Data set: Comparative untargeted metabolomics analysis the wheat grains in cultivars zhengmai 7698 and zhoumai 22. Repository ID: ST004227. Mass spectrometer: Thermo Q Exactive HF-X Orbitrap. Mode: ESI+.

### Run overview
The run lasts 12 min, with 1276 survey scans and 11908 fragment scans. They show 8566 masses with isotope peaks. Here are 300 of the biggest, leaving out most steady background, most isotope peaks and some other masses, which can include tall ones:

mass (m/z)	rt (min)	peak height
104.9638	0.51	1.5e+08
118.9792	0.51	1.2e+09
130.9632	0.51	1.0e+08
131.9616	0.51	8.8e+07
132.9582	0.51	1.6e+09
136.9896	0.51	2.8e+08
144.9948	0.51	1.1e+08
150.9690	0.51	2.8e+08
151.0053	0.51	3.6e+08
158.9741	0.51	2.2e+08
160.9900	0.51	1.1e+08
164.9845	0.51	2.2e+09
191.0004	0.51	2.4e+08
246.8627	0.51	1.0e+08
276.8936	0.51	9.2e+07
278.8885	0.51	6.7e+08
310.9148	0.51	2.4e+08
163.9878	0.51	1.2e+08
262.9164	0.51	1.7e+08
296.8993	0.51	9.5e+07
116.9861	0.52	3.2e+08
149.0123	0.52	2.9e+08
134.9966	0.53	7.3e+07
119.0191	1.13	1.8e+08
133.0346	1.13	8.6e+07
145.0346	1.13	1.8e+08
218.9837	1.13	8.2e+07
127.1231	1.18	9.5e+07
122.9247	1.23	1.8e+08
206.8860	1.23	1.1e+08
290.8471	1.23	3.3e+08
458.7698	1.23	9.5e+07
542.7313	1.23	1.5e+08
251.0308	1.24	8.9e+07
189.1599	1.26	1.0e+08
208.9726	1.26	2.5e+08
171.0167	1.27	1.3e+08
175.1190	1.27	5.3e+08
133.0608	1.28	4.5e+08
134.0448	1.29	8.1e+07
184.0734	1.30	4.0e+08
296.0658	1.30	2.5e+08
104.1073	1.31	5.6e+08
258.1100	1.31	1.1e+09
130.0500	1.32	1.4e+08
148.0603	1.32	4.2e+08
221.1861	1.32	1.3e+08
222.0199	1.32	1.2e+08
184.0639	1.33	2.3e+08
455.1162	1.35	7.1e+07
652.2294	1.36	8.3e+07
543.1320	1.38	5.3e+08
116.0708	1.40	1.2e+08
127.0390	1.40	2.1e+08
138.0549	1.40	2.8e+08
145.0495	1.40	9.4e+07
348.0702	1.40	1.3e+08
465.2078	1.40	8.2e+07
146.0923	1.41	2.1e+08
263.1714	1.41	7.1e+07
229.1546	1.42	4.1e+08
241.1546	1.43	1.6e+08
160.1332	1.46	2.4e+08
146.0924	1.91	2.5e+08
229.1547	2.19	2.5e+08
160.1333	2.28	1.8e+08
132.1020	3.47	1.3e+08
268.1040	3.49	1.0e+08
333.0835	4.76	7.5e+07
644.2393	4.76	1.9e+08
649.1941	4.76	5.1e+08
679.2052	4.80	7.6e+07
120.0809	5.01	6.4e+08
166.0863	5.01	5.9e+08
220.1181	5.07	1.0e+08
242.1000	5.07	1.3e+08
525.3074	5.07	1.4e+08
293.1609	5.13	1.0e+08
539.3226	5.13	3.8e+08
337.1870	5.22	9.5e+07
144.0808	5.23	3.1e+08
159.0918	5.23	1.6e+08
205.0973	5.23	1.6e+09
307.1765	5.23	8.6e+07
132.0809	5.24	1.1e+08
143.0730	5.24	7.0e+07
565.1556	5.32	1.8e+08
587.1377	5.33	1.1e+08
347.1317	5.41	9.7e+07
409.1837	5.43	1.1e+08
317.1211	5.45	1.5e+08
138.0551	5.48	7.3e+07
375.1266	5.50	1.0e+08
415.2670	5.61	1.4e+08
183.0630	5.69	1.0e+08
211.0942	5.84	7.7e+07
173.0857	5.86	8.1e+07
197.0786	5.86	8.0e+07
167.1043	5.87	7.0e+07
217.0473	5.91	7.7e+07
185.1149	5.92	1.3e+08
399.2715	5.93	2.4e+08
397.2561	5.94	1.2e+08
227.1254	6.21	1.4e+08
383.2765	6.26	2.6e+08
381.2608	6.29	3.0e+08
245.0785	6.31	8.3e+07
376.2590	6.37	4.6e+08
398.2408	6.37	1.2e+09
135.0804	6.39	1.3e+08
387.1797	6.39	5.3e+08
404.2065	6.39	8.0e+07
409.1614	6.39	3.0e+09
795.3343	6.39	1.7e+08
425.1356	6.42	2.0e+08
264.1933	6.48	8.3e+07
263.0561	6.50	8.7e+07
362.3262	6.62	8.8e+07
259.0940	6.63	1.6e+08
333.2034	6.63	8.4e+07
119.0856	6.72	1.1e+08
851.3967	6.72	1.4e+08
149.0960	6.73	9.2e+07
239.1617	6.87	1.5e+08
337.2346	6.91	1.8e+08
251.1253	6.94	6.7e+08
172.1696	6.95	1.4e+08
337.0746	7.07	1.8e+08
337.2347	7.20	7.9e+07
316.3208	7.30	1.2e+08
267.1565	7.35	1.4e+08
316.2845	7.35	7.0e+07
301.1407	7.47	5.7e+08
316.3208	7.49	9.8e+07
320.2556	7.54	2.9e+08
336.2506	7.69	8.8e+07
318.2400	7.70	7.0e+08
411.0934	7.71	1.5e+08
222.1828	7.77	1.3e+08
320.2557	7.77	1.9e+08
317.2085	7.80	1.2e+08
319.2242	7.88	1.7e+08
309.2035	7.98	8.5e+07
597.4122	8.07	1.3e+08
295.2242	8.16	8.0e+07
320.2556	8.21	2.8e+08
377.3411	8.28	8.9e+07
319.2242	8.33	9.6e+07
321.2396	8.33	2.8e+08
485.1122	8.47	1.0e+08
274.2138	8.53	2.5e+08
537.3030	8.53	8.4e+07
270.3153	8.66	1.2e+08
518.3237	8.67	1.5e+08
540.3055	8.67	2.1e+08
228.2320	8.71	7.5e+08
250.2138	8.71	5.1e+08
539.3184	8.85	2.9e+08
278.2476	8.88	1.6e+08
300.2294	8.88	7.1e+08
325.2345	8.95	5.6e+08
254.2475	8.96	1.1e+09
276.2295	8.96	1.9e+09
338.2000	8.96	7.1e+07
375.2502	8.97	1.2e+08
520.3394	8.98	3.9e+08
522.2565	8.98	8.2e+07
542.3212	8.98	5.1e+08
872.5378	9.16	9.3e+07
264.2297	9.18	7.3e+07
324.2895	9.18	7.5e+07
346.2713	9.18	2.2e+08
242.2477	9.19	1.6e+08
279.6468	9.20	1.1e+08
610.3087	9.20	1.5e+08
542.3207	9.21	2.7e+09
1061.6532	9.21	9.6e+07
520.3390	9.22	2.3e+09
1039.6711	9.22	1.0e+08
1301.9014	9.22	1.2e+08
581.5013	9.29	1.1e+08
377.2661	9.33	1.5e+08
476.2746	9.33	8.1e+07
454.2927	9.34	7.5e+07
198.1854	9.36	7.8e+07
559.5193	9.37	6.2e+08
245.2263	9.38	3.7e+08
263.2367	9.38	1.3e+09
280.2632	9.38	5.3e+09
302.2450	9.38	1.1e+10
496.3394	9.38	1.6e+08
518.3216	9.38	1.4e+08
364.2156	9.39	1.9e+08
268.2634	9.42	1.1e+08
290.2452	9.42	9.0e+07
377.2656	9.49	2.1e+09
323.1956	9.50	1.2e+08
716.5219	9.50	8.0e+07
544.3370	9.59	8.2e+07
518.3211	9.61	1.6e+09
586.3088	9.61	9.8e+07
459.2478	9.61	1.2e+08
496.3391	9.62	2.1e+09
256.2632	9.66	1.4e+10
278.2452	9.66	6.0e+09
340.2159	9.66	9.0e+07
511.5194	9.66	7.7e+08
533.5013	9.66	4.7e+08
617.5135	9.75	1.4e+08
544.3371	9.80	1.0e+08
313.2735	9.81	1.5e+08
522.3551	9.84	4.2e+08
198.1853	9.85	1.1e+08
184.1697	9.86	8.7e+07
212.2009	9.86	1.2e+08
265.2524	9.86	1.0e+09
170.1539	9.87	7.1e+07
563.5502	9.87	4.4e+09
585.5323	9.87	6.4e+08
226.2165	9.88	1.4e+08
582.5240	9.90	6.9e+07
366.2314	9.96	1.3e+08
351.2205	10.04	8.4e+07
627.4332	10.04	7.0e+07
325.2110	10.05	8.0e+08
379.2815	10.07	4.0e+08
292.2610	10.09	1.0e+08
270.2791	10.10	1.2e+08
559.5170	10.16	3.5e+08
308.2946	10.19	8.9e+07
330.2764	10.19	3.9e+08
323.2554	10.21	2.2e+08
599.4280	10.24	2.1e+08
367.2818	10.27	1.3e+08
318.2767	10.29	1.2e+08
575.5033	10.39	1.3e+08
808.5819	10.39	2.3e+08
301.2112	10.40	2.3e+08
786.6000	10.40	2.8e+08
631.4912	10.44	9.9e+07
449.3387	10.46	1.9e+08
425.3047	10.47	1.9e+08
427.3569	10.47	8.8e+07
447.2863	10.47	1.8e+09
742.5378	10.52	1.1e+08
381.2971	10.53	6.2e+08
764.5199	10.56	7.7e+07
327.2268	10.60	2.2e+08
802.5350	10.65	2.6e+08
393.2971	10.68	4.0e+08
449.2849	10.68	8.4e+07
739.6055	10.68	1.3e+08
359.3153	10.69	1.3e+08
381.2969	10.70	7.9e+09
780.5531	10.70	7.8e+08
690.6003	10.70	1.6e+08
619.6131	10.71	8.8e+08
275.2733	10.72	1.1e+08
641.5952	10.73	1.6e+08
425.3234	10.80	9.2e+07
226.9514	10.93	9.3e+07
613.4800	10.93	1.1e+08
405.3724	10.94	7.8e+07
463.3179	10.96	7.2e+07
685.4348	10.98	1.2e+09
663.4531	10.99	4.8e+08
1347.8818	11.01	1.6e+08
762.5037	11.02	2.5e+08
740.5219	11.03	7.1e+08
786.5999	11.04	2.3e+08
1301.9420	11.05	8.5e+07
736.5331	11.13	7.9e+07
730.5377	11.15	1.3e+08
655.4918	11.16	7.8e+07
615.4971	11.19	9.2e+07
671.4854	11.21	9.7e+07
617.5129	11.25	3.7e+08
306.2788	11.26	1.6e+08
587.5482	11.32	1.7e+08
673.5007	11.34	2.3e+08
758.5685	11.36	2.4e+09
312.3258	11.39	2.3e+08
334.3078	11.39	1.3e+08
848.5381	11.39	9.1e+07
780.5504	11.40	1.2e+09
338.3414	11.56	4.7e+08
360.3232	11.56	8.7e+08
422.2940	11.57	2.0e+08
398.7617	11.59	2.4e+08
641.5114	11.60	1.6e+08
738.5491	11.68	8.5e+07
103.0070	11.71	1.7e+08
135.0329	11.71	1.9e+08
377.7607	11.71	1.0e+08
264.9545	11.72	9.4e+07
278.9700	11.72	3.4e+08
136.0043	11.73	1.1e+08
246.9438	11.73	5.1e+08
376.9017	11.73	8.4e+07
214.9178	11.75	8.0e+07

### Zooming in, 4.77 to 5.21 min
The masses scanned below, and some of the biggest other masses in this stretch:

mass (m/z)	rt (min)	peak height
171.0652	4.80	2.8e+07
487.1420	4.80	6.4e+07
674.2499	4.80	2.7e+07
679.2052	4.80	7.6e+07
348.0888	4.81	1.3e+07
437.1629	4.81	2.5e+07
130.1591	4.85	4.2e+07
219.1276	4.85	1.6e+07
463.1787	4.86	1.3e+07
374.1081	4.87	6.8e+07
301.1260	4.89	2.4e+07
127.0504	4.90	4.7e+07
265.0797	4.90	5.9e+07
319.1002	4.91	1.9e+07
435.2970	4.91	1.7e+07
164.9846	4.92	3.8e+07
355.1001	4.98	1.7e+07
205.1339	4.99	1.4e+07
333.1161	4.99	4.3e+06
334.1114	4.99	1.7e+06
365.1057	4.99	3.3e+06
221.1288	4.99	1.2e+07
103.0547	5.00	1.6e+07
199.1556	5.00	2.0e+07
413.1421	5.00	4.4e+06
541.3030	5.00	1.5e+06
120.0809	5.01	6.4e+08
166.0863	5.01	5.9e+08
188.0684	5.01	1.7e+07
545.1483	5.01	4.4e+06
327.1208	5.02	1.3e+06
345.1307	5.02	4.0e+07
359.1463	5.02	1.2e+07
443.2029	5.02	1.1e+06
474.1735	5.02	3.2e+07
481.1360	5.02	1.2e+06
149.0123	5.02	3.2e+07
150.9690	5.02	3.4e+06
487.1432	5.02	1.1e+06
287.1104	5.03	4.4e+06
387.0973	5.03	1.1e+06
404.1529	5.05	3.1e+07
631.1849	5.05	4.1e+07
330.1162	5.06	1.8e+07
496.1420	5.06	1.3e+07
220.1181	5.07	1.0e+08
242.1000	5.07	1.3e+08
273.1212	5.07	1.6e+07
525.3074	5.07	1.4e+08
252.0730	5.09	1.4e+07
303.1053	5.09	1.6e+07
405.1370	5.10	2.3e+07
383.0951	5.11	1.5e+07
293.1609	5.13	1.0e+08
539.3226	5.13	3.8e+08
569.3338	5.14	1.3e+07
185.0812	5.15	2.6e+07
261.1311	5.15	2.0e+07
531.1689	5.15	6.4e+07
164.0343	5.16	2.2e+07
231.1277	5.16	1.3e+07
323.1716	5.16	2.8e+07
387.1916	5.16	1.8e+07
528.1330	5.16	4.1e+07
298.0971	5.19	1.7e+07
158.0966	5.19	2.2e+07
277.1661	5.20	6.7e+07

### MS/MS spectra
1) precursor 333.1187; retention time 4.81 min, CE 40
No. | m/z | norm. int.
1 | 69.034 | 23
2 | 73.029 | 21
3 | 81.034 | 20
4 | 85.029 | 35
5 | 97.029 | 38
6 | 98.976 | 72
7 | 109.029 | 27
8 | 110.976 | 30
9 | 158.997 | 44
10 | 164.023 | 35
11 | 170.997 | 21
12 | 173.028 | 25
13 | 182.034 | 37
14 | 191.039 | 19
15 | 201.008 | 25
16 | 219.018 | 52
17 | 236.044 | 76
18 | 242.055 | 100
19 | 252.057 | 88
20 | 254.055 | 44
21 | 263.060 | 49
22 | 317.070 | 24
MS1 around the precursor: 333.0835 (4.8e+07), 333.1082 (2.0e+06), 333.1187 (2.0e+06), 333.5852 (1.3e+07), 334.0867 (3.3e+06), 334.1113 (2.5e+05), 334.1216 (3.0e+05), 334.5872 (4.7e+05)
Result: By mass alone: 109.029 C6H5O2+, 97.029 C5H5O2+, 85.029 C4H5O2+, 81.034 C5H5O+, 73.029 C3H5O2+, 69.034 C4H5O+. Formula: undetermined. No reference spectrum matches. The spectrum may be mixed.

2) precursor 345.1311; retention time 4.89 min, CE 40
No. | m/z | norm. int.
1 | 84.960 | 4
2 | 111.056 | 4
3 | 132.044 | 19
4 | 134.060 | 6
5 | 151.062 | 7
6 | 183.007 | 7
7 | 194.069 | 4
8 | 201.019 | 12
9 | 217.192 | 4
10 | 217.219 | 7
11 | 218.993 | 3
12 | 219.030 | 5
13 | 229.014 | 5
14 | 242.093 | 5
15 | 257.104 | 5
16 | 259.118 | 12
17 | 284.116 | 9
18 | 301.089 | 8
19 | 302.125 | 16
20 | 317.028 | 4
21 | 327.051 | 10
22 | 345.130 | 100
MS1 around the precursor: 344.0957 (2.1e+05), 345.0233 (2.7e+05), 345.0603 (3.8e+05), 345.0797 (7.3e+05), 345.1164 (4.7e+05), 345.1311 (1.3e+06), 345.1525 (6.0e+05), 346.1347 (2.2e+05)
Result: Neutral losses: HNCO to 302.125. By mass alone: 111.056 C5H7N2O+. Formula: undetermined. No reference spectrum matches. The spectrum may be mixed.

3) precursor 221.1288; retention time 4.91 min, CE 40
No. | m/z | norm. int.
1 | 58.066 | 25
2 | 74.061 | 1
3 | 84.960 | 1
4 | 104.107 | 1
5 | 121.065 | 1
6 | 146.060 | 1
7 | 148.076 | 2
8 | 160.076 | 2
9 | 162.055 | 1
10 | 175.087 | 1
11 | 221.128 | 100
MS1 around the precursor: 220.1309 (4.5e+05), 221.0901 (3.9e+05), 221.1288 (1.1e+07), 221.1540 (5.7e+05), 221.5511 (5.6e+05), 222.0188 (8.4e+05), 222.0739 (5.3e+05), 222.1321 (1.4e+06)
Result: C12H17N2O2+; most likely C12H16N2O2 as [M+H]+. No structure assigned.
Peaks: 221.128 C12H17N2O2+ (precursor); 160.076 C10H10NO+ (C2H7NO lost); 148.076 C9H10NO+ (C3H7NO lost); 74.061 C3H8NO+; 58.066 C3H8N+
Chance of each structure for C12H16N2O2 [M+H]+: O=c1cccc2n1CC1CC2CN(CO)C1: 0.46; C[N+]1([O-])CC2CC(C1)c1cccc(=O)n1C2: 0.03; not listed: 0.51

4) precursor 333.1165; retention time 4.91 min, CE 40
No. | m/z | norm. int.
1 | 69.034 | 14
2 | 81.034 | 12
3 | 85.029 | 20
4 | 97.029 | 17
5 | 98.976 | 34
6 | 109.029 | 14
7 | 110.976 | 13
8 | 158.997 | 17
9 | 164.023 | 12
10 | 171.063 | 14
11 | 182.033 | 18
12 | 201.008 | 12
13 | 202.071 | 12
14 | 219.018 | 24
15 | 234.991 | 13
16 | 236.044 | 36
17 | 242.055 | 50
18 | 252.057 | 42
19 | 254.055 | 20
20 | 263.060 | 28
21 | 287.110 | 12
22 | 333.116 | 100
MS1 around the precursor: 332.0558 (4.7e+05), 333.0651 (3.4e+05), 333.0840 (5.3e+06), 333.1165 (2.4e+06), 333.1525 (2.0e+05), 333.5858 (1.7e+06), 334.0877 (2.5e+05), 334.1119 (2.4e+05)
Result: Composition C12H22NaO9+; not identified further. This scan alone may not settle the call. The spectrum may be mixed.

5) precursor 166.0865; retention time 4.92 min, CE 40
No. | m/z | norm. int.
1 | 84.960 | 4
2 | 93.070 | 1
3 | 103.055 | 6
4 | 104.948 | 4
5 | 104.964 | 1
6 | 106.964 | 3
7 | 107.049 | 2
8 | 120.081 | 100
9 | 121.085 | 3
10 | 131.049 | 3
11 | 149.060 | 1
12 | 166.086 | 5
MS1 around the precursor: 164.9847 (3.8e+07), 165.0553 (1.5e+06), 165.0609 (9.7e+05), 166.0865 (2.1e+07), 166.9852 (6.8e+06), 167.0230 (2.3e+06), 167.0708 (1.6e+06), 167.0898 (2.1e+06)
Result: Composition C9H12NO2+; not identified further. Likely class: Carboxylic acids and derivatives.
Peaks: 166.086 C9H12NO2+ (precursor); 120.081 C8H10N+ (CH2O2 lost); 103.055 C8H7+ (CH5NO2 lost)

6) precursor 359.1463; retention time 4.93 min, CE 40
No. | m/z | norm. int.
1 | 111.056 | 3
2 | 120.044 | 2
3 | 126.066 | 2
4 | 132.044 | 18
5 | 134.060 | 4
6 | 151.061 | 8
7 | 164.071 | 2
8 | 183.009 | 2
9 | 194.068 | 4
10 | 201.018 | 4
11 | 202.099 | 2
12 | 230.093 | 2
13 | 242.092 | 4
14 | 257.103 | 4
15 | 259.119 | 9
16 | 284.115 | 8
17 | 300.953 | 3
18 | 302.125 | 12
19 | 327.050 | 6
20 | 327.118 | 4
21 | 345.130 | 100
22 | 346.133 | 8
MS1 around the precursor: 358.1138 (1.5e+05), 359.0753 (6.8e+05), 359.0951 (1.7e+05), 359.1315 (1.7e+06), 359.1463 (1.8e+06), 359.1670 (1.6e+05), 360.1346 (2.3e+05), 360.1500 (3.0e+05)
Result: Candidate ion formulas, none certain: C16H27N2O3S2+, score 0.09. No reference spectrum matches. The spectrum may be mixed.

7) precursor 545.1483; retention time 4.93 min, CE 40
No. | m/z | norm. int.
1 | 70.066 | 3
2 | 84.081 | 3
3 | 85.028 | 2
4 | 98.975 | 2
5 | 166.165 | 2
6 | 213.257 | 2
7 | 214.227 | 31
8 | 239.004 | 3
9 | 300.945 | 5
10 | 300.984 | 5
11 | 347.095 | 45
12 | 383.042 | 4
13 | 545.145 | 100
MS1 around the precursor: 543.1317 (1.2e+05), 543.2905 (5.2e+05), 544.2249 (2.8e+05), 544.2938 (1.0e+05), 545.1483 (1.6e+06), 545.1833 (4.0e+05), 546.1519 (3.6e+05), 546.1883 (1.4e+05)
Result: By mass alone: 85.028 C4H5O2+, 84.081 C5H10N+, 70.066 C4H8N+. Formula: undetermined. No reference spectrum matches.

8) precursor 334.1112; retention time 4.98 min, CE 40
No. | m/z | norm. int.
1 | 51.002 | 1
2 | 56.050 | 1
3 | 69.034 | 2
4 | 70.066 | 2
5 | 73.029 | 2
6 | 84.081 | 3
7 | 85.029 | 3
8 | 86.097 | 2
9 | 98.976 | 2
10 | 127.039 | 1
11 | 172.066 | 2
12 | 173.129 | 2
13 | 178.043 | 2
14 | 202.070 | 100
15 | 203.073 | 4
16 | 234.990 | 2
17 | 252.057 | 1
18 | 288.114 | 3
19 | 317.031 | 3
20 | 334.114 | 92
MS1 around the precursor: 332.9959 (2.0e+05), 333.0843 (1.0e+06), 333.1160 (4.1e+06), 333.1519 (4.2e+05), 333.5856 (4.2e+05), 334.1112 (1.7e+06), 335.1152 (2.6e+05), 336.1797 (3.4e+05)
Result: Tentatively N2,N2-Dimethylguanosine, CN(C)c1nc2c(ncn2C2OC(CO)C(O)C2O)c(=O)[nH]1 or a related isomer (C12H17N5O5, [M+Na]+). Likely class: Purine nucleosides.
Peaks: 334.114 C12H17N5NaO5+ (precursor); 202.070 C7H9N5NaO+
Chance of each structure for C12H17N5O5 [M+Na]+: N2,N2-Dimethylguanosine, CN(C)c1nc2c(ncn2C2OC(CO)C(O)C2O)c(=O)[nH]1: 0.37; not listed: 0.63

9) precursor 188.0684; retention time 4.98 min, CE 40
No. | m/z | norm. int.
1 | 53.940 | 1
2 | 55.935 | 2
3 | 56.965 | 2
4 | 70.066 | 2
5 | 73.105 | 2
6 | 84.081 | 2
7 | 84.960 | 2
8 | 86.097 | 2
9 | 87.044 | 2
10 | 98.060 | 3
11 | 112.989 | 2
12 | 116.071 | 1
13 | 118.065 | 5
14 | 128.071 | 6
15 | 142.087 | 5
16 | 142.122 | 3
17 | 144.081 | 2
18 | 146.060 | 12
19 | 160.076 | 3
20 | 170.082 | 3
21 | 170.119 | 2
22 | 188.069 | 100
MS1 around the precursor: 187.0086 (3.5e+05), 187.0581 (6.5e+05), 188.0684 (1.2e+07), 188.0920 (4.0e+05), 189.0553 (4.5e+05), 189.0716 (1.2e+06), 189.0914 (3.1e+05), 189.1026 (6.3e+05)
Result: [M+Na]+ of C9H11NO2, probably Phenylalanine, NC(Cc1ccccc1)C(=O)O. This ion alone may not settle the call.
Peaks: 188.069 C9H11NNaO2+ (precursor); 146.060 C9H8NO+; 128.071 C6H10NO2+ (C3HNa lost); 118.065 C8H8N+ (CH3NaO2 lost); 116.071 C5H10NO2+ (C4HNa lost); 98.060 C5H8NO+ (C4H3NaO lost); 87.044 C4H7O2+; 84.081 C5H10N+; 70.066 C4H8N+

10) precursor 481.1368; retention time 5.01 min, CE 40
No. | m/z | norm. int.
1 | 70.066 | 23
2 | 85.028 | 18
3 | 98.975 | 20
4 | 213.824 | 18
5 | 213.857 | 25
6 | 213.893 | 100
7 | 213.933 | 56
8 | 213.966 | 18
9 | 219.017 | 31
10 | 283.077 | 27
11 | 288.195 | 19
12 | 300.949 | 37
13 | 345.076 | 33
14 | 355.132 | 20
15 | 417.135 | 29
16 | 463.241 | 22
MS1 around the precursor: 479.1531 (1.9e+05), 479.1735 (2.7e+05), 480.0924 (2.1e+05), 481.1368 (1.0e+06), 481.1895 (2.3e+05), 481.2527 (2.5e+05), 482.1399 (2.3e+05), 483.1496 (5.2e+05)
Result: By mass alone: 85.028 C4H5O2+, 70.066 C4H8N+. Formula: undetermined. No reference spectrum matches.

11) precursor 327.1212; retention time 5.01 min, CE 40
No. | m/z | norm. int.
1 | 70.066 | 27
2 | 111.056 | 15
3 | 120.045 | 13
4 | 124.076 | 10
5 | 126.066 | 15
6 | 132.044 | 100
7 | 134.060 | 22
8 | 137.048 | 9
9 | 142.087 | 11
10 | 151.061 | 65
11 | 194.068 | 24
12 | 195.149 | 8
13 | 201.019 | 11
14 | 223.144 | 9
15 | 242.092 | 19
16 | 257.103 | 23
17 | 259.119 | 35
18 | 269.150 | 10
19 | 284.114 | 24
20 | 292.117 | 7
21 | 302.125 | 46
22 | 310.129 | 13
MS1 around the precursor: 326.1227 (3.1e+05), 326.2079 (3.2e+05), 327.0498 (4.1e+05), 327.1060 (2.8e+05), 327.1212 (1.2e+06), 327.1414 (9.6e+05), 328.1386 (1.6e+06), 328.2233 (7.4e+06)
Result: By mass alone: 142.087 C7H12NO2+, 126.066 C5H8N3O+, 124.076 C7H10NO+, 111.056 C5H7N2O+, 70.066 C4H8N+. Formula: undetermined. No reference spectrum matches. The spectrum may be mixed.

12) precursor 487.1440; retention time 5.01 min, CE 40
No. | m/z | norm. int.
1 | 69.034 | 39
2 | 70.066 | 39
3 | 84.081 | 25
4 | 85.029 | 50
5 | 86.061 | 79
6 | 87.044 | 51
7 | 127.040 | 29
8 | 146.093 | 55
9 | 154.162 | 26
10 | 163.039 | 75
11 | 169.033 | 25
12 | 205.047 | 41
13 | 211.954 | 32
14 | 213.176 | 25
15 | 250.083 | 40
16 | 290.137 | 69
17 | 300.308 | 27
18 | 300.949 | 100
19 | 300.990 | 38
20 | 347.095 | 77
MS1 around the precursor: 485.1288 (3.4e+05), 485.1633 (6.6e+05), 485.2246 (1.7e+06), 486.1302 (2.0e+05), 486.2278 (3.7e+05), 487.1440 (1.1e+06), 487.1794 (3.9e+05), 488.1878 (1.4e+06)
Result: Neutral losses: C12H20O10 to 163.039. By mass alone: 146.093 C5H12N3O2+, 127.040 C6H7O3+, 87.044 C4H7O2+, 86.061 C4H8NO+, 85.029 C4H5O2+, 84.081 C5H10N+, 70.066 C4H8N+, 69.034 C4H5O+. Formula: undetermined. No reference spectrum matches.

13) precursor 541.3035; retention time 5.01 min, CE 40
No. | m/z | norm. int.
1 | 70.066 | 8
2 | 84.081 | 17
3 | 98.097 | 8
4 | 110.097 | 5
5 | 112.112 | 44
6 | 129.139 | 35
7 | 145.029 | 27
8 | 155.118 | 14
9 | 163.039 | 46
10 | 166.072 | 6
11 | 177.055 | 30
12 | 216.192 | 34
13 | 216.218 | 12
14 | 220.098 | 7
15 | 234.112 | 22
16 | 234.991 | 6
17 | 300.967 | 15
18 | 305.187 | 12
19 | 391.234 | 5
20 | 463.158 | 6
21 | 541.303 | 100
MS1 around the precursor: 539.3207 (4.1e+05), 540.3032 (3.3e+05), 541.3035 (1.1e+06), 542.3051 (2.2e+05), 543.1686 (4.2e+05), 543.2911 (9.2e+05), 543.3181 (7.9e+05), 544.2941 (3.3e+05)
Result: Tentatively COc1cc(C=CC(=O)N(CCCNCCCCNCCCN)C(=O)C=Cc2ccc(O)c(O)c2)ccc1O or a related isomer (C29H40N4O6, [M+H]+).
Peaks: 541.303 C29H41N4O6+ (precursor); 391.234 C20H31N4O4+; 305.187 C17H25N2O3+; 234.112 C13H16NO3+; 220.098 C12H14NO3+; 177.055 C10H9O3+; 166.072 C5H12NO5+; 163.039 C9H7O3+; 155.118 C8H15N2O+; 145.029 C9H5O2+; 129.139 C7H17N2+; 112.112 C7H14N+; 110.097 C7H12N+; 98.097 C6H12N+; 84.081 C5H10N+; 70.066 C4H8N+
Chance of each structure for C29H40N4O6 [M+H]+: COc1cc(C=CC(=O)N(CCCNCCCCNCCCN)C(=O)C=Cc2ccc(O)c(O)c2)ccc1O: 0.35; COc1cc(C=CC(=O)NCCCNCCCCNCCCNC(=O)C=Cc2ccc(O)c(O)c2)ccc1O (in silico): 0.04; not listed: 0.61

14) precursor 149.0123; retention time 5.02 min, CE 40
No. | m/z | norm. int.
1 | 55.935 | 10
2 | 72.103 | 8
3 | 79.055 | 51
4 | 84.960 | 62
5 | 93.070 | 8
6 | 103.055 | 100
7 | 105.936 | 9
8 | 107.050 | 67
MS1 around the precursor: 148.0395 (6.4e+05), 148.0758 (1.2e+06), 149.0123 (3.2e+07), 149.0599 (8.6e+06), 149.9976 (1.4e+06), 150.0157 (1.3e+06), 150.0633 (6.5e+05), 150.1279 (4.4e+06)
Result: Likely inorganic or metal-containing ion. This scan alone may not settle the call.

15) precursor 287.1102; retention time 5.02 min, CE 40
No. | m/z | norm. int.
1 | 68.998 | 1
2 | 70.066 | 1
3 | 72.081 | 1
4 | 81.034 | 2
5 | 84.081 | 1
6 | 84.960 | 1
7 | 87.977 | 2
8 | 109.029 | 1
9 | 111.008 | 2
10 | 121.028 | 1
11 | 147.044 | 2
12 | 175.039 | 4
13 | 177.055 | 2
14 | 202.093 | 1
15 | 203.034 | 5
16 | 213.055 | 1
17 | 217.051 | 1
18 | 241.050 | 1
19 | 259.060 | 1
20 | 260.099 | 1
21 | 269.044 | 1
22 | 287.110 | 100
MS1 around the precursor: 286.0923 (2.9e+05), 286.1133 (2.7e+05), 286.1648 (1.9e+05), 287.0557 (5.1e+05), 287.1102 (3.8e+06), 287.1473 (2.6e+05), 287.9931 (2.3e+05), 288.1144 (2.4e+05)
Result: By mass alone: 109.029 C6H5O2+, 84.081 C5H10N+, 81.034 C5H5O+, 72.081 C4H10N+, 70.066 C4H8N+. Formula: undetermined. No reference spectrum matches.

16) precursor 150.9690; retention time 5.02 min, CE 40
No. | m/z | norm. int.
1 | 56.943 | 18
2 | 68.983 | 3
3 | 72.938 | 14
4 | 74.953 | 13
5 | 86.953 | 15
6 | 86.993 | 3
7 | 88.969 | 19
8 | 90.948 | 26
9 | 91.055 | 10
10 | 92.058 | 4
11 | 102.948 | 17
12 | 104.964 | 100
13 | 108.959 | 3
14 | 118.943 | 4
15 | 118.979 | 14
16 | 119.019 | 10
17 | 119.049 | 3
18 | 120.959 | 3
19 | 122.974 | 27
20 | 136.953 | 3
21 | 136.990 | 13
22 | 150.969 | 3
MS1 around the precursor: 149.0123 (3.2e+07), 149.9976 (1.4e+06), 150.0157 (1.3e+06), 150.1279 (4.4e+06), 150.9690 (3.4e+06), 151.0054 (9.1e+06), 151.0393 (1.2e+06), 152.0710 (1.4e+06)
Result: Likely inorganic or metal-containing ion. The spectrum may be mixed.

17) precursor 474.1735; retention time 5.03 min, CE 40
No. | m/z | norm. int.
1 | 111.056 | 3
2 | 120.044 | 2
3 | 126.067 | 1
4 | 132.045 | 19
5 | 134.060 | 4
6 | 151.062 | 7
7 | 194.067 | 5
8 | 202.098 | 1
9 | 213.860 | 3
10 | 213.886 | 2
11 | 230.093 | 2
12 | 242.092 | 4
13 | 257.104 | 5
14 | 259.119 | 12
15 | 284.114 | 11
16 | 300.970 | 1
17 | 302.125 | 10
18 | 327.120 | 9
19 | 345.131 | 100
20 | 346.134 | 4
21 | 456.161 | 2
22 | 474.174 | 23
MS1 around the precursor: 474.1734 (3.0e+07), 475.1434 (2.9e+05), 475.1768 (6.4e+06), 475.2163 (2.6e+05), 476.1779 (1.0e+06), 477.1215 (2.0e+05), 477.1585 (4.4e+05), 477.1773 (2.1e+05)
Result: [M+H]+ of C20H23N7O7, probably Folinic acid, Nc1nc(=O)c2c([nH]1)NCC(CNc1ccc(C(=O)NC(CCC(=O)O)C(=O)O)cc1)N2C=O.
Peaks: 474.174 C20H24N7O7+ (precursor); 345.131 C15H17N6O4+; 242.092 C13H12N3O2+; 194.067 C7H8N5O2+; 151.062 C6H7N4O+; 132.045 C8H6NO+
Chance of each structure for C20H23N7O7 [M+H]+: Folinic acid, Nc1nc(=O)c2c([nH]1)NCC(CNc1ccc(C(=O)NC(CCC(=O)O)C(=O)O)cc1)N2C=O: 0.71; not listed: 0.29

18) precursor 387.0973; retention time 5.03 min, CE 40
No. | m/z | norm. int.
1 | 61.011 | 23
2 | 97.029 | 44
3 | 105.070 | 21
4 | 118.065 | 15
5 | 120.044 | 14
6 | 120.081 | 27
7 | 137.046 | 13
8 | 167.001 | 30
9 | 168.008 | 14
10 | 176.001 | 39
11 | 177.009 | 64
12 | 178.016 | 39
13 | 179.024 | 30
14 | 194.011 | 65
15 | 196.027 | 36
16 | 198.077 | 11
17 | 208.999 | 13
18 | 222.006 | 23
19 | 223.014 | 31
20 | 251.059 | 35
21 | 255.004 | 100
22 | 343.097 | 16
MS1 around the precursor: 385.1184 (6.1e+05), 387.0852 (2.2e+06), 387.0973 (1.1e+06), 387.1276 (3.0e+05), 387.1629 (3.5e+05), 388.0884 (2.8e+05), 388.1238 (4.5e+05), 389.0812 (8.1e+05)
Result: Probably not a sample metabolite as such: iron adduct ion, FeC15H25NO7+. The spectrum may be mixed.

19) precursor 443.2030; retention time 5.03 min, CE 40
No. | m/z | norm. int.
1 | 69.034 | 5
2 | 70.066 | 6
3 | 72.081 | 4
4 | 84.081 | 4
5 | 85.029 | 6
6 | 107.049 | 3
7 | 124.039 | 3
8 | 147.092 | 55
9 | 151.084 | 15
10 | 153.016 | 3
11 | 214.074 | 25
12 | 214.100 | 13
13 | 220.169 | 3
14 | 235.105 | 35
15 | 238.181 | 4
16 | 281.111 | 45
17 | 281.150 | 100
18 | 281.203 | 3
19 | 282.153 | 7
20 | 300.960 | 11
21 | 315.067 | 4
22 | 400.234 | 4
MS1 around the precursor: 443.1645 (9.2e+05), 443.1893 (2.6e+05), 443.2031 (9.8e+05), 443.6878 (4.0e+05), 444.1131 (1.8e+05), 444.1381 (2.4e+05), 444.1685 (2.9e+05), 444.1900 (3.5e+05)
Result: By mass alone: 147.092 C9H11N2+, 85.029 C4H5O2+, 70.066 C4H8N+. Candidate ion formulas, none certain: C20H31N2O9+, score 0.19. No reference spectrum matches. The spectrum may be mixed.

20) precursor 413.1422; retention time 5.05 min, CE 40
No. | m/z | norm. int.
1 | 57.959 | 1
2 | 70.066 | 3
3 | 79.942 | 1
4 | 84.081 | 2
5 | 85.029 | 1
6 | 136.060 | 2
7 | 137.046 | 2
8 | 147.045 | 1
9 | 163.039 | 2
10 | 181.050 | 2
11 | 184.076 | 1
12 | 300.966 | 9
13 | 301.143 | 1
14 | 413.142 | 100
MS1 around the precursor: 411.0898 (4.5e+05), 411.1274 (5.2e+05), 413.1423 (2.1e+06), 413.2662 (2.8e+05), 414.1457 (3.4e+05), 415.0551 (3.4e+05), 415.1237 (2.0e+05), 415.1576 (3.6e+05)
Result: Ion formula probably C15H21N6O8+. This scan alone may not settle the call.
Peaks: 413.142 C15H21N6O8+ (precursor); 301.143 C14H17N6O2+; 184.076 C12H10NO+; 181.050 C9H9O4+; 163.039 C9H7O3+; 147.045 C9H7O2+; 137.046 C5H5N4O+; 136.060 C4H10NO4+; 85.029 C4H5O2+; 84.081 C5H10N+; 70.066 C4H8N+

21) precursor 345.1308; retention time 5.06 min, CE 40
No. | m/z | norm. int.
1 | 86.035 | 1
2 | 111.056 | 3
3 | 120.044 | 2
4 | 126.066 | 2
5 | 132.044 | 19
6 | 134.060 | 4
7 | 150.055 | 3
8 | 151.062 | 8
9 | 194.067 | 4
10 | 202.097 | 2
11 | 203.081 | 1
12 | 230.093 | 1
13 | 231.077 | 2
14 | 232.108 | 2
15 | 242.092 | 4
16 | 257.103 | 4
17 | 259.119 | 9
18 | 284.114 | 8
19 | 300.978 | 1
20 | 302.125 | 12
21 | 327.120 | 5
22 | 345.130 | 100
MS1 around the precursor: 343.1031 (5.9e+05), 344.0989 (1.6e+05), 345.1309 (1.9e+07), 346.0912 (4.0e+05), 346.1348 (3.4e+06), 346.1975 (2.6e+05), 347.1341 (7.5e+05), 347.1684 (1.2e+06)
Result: Appears at about the same time as scan 17, which has this ion among its fragments, so it may be a piece broken off in the ion source. Without that clue: Neutral losses: H2O to 327.120. Candidate ion formulas, none certain: C15H17N6O4+, score 0.65. The first would be C15H16N6O4 as [M+H]+. Assuming C15H17N6O4+: assigned product ions: 327.120 C15H15N6O3+, 302.125 C14H16N5O3+, 284.114 C14H14N5O2+, 259.119 C13H15N4O2+, 257.103 C13H13N4O2+, 242.092 C13H12N3O2+, 231.077 C12H11N2O3+, 230.093 C12H12N3O2+, 203.081 C11H11N2O2+, 202.097 C11H12N3O+, 194.067 C7H8N5O2+, 151.062 C6H7N4O+, 150.055 C8H8NO2+, 134.060 C8H8NO+, 132.044 C8H6NO+, 126.066 C5H8N3O+, 120.044 C7H6NO+, 111.056 C5H7N2O+. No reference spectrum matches.

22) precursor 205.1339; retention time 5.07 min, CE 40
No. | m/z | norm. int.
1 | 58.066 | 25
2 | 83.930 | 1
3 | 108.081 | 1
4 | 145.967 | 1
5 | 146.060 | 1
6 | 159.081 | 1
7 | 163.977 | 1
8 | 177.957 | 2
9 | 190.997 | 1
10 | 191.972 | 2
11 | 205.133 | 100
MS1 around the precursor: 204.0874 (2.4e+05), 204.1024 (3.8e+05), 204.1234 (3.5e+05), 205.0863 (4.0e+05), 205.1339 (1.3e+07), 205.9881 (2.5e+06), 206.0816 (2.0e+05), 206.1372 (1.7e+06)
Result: C12H17N2O+; most likely C12H16N2O as [M+H]+. No structure assigned.
Peaks: 205.133 C12H17N2O+ (precursor); 58.066 C3H8N+
Chance of each structure for C12H16N2O [M+H]+: N-Methylcytisine, CN1CC2CC(C1)c1cccc(=O)n1C2: 0.49; not listed: 0.51

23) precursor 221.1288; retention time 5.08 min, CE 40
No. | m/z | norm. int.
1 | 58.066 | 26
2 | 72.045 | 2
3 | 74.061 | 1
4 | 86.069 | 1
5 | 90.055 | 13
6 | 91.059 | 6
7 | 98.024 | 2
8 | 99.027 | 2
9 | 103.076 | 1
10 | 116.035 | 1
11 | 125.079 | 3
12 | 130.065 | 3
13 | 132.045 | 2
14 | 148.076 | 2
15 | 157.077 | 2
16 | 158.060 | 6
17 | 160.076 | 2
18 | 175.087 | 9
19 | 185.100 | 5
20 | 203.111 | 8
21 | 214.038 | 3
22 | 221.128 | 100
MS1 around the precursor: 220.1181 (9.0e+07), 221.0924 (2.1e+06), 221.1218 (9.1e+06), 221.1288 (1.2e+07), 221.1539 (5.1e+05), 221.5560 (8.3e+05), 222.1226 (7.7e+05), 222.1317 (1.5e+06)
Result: Ion formula probably C12H17N2O2+. This scan alone may not settle the call. The spectrum may be mixed.
Peaks: 221.128 C12H17N2O2+ (precursor); 175.087 C10H11N2O+ (C2H6O lost); 160.076 C10H10NO+ (C2H7NO lost); 158.060 C10H8NO+; 157.077 C10H9N2+; 148.076 C9H10NO+ (C3H7NO lost); 132.045 C8H6NO+ (C4H11NO lost); 130.065 C9H8N+ (C3H9NO2 lost); 103.076 C5H11O2+; 98.024 C4H4NO2+; 90.055 C3H8NO2+; 74.061 C3H8NO+; 72.045 C3H6NO+; 58.066 C3H8N+

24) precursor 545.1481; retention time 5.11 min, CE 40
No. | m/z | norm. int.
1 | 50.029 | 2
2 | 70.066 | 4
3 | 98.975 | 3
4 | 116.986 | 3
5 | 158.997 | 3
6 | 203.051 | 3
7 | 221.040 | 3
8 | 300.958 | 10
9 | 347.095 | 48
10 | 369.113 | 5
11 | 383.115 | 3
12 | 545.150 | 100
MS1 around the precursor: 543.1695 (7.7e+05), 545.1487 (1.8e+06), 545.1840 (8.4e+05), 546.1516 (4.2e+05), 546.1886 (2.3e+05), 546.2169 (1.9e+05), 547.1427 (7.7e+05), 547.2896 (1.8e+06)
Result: C21H30NaO15+; most likely C21H30O15 as [M+Na]+. No structure assigned. This scan alone may not settle the call.
Peaks: 545.150 C21H30NaO15+ (precursor); 347.095 C12H20NaO10+
Chance of each structure for C21H30O15 [M+Na]+: COc1cc(C(=O)O)cc(OC)c1OC1OC(COC2OC(CO)C(O)C(O)C2O)C(O)C(O)C1O (in silico): 0.10; COc1cc(C(=O)OC2OC(COC3OC(CO)C(O)C(O)C3O)C(O)C(O)C2O)cc(OC)c1O (in silico): 0.03; not listed: 0.87

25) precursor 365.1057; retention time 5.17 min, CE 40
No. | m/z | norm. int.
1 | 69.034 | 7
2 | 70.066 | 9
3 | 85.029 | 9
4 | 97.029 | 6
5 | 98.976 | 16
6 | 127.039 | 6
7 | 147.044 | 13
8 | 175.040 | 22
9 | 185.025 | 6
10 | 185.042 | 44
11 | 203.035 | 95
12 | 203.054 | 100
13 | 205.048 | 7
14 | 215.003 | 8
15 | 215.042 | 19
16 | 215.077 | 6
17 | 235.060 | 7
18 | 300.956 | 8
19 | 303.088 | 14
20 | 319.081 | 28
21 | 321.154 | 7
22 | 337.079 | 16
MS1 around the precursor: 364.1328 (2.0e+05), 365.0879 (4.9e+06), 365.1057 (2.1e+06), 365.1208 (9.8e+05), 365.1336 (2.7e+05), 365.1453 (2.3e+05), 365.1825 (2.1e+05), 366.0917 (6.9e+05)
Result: Composition C14H21O11+; not identified further. Possibly formed in the source. The spectrum may be mixed.

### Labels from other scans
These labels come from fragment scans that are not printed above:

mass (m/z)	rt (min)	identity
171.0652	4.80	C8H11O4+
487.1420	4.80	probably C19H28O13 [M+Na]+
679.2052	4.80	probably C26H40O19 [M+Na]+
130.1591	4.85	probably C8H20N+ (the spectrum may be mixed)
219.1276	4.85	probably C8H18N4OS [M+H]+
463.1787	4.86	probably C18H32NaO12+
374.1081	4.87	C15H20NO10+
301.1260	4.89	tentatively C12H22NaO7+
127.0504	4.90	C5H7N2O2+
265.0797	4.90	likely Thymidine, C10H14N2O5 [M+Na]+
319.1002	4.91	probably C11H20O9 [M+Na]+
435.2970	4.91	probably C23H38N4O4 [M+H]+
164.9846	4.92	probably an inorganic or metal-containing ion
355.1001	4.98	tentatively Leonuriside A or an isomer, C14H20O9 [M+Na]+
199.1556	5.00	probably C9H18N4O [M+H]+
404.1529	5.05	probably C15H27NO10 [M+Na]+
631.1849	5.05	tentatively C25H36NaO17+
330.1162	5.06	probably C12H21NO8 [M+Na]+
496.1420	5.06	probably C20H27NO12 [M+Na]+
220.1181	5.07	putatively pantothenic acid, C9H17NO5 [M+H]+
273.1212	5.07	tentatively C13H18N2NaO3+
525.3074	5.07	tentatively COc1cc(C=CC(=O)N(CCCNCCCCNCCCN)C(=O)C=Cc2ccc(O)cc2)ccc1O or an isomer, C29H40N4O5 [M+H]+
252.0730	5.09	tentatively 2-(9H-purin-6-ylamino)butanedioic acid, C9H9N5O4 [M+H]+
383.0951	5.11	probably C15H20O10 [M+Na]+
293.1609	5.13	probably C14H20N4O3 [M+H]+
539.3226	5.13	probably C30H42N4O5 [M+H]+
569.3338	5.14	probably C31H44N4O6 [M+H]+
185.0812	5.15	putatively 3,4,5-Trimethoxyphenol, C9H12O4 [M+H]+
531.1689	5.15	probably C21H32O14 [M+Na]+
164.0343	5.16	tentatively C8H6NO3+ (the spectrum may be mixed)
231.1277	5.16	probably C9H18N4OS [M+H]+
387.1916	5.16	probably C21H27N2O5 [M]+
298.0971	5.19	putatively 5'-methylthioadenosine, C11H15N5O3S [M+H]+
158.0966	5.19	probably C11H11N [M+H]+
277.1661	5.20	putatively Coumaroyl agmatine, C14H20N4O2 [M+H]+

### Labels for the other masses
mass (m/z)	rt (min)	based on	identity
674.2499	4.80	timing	probably [M+NH4]+ of the molecule that gives 679.2052 (C26H40O19)
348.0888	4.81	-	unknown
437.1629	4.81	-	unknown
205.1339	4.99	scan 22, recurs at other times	probably C12H16N2O [M+H]+ (perhaps background, or a peak's tail)
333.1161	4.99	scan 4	probably C12H22NaO9+ (the spectrum may be mixed)
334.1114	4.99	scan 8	tentatively N2,N2-Dimethylguanosine or an isomer, C12H17N5O5 [M+Na]+
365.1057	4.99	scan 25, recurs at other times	probably C14H21O11+ (the spectrum may be mixed) (perhaps background, or a peak's tail)
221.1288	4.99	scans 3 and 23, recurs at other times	probably C12H16N2O2 [M+H]+ (perhaps background, or a peak's tail)
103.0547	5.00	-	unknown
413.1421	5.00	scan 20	tentatively C15H21N6O8+
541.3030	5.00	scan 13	tentatively COc1cc(C=CC(=O)N(CCCNCCCCNCCCN)C(=O)C=Cc2ccc(O)c(O)c2)ccc1O or an isomer, C29H40N4O6 [M+H]+
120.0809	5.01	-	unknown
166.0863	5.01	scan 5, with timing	probably [M+H]+ of the molecule that gives 188.0684 (likely Phenylalanine)
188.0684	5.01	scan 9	likely Phenylalanine, C9H11NO2 [M+Na]+
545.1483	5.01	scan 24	probably C21H30O15 [M+Na]+
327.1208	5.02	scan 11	unknown
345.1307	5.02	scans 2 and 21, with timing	probably an in-source fragment of the molecule that gives 474.1735 (likely Folinic acid)
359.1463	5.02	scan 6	unknown
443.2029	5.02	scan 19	unknown
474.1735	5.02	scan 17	likely Folinic acid, C20H23N7O7 [M+H]+
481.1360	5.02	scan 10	unknown
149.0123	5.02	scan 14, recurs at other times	probably an inorganic or metal-containing ion (perhaps background, or a peak's tail)
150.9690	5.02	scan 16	probably an inorganic or metal-containing ion
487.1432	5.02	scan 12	unknown
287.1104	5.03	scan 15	unknown
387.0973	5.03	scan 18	probably an iron adduct ion
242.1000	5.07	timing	probably [M+Na]+ of the molecule that gives 220.1181 (putatively pantothenic acid)
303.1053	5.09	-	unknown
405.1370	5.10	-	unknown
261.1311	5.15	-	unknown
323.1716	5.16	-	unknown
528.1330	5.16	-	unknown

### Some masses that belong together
- At 4.80 min, 2 masses probably come from one molecule, C26H40O19: 679.2052 [M+Na]+ and 674.2499 [M+NH4]+.
- At 5.01 min, 2 masses probably come from one molecule, likely Phenylalanine (C9H11NO2): 188.0684 [M+Na]+ and 166.0863 [M+H]+.
- At 5.02 min, 2 masses probably come from one molecule, likely Folinic acid (C20H23N7O7): 474.1735 [M+H]+ and 345.1307 fragment.
- At 5.07 min, 2 masses probably come from one molecule, putatively pantothenic acid (C9H17NO5): 220.1181 [M+H]+ and 242.1000 [M+Na]+.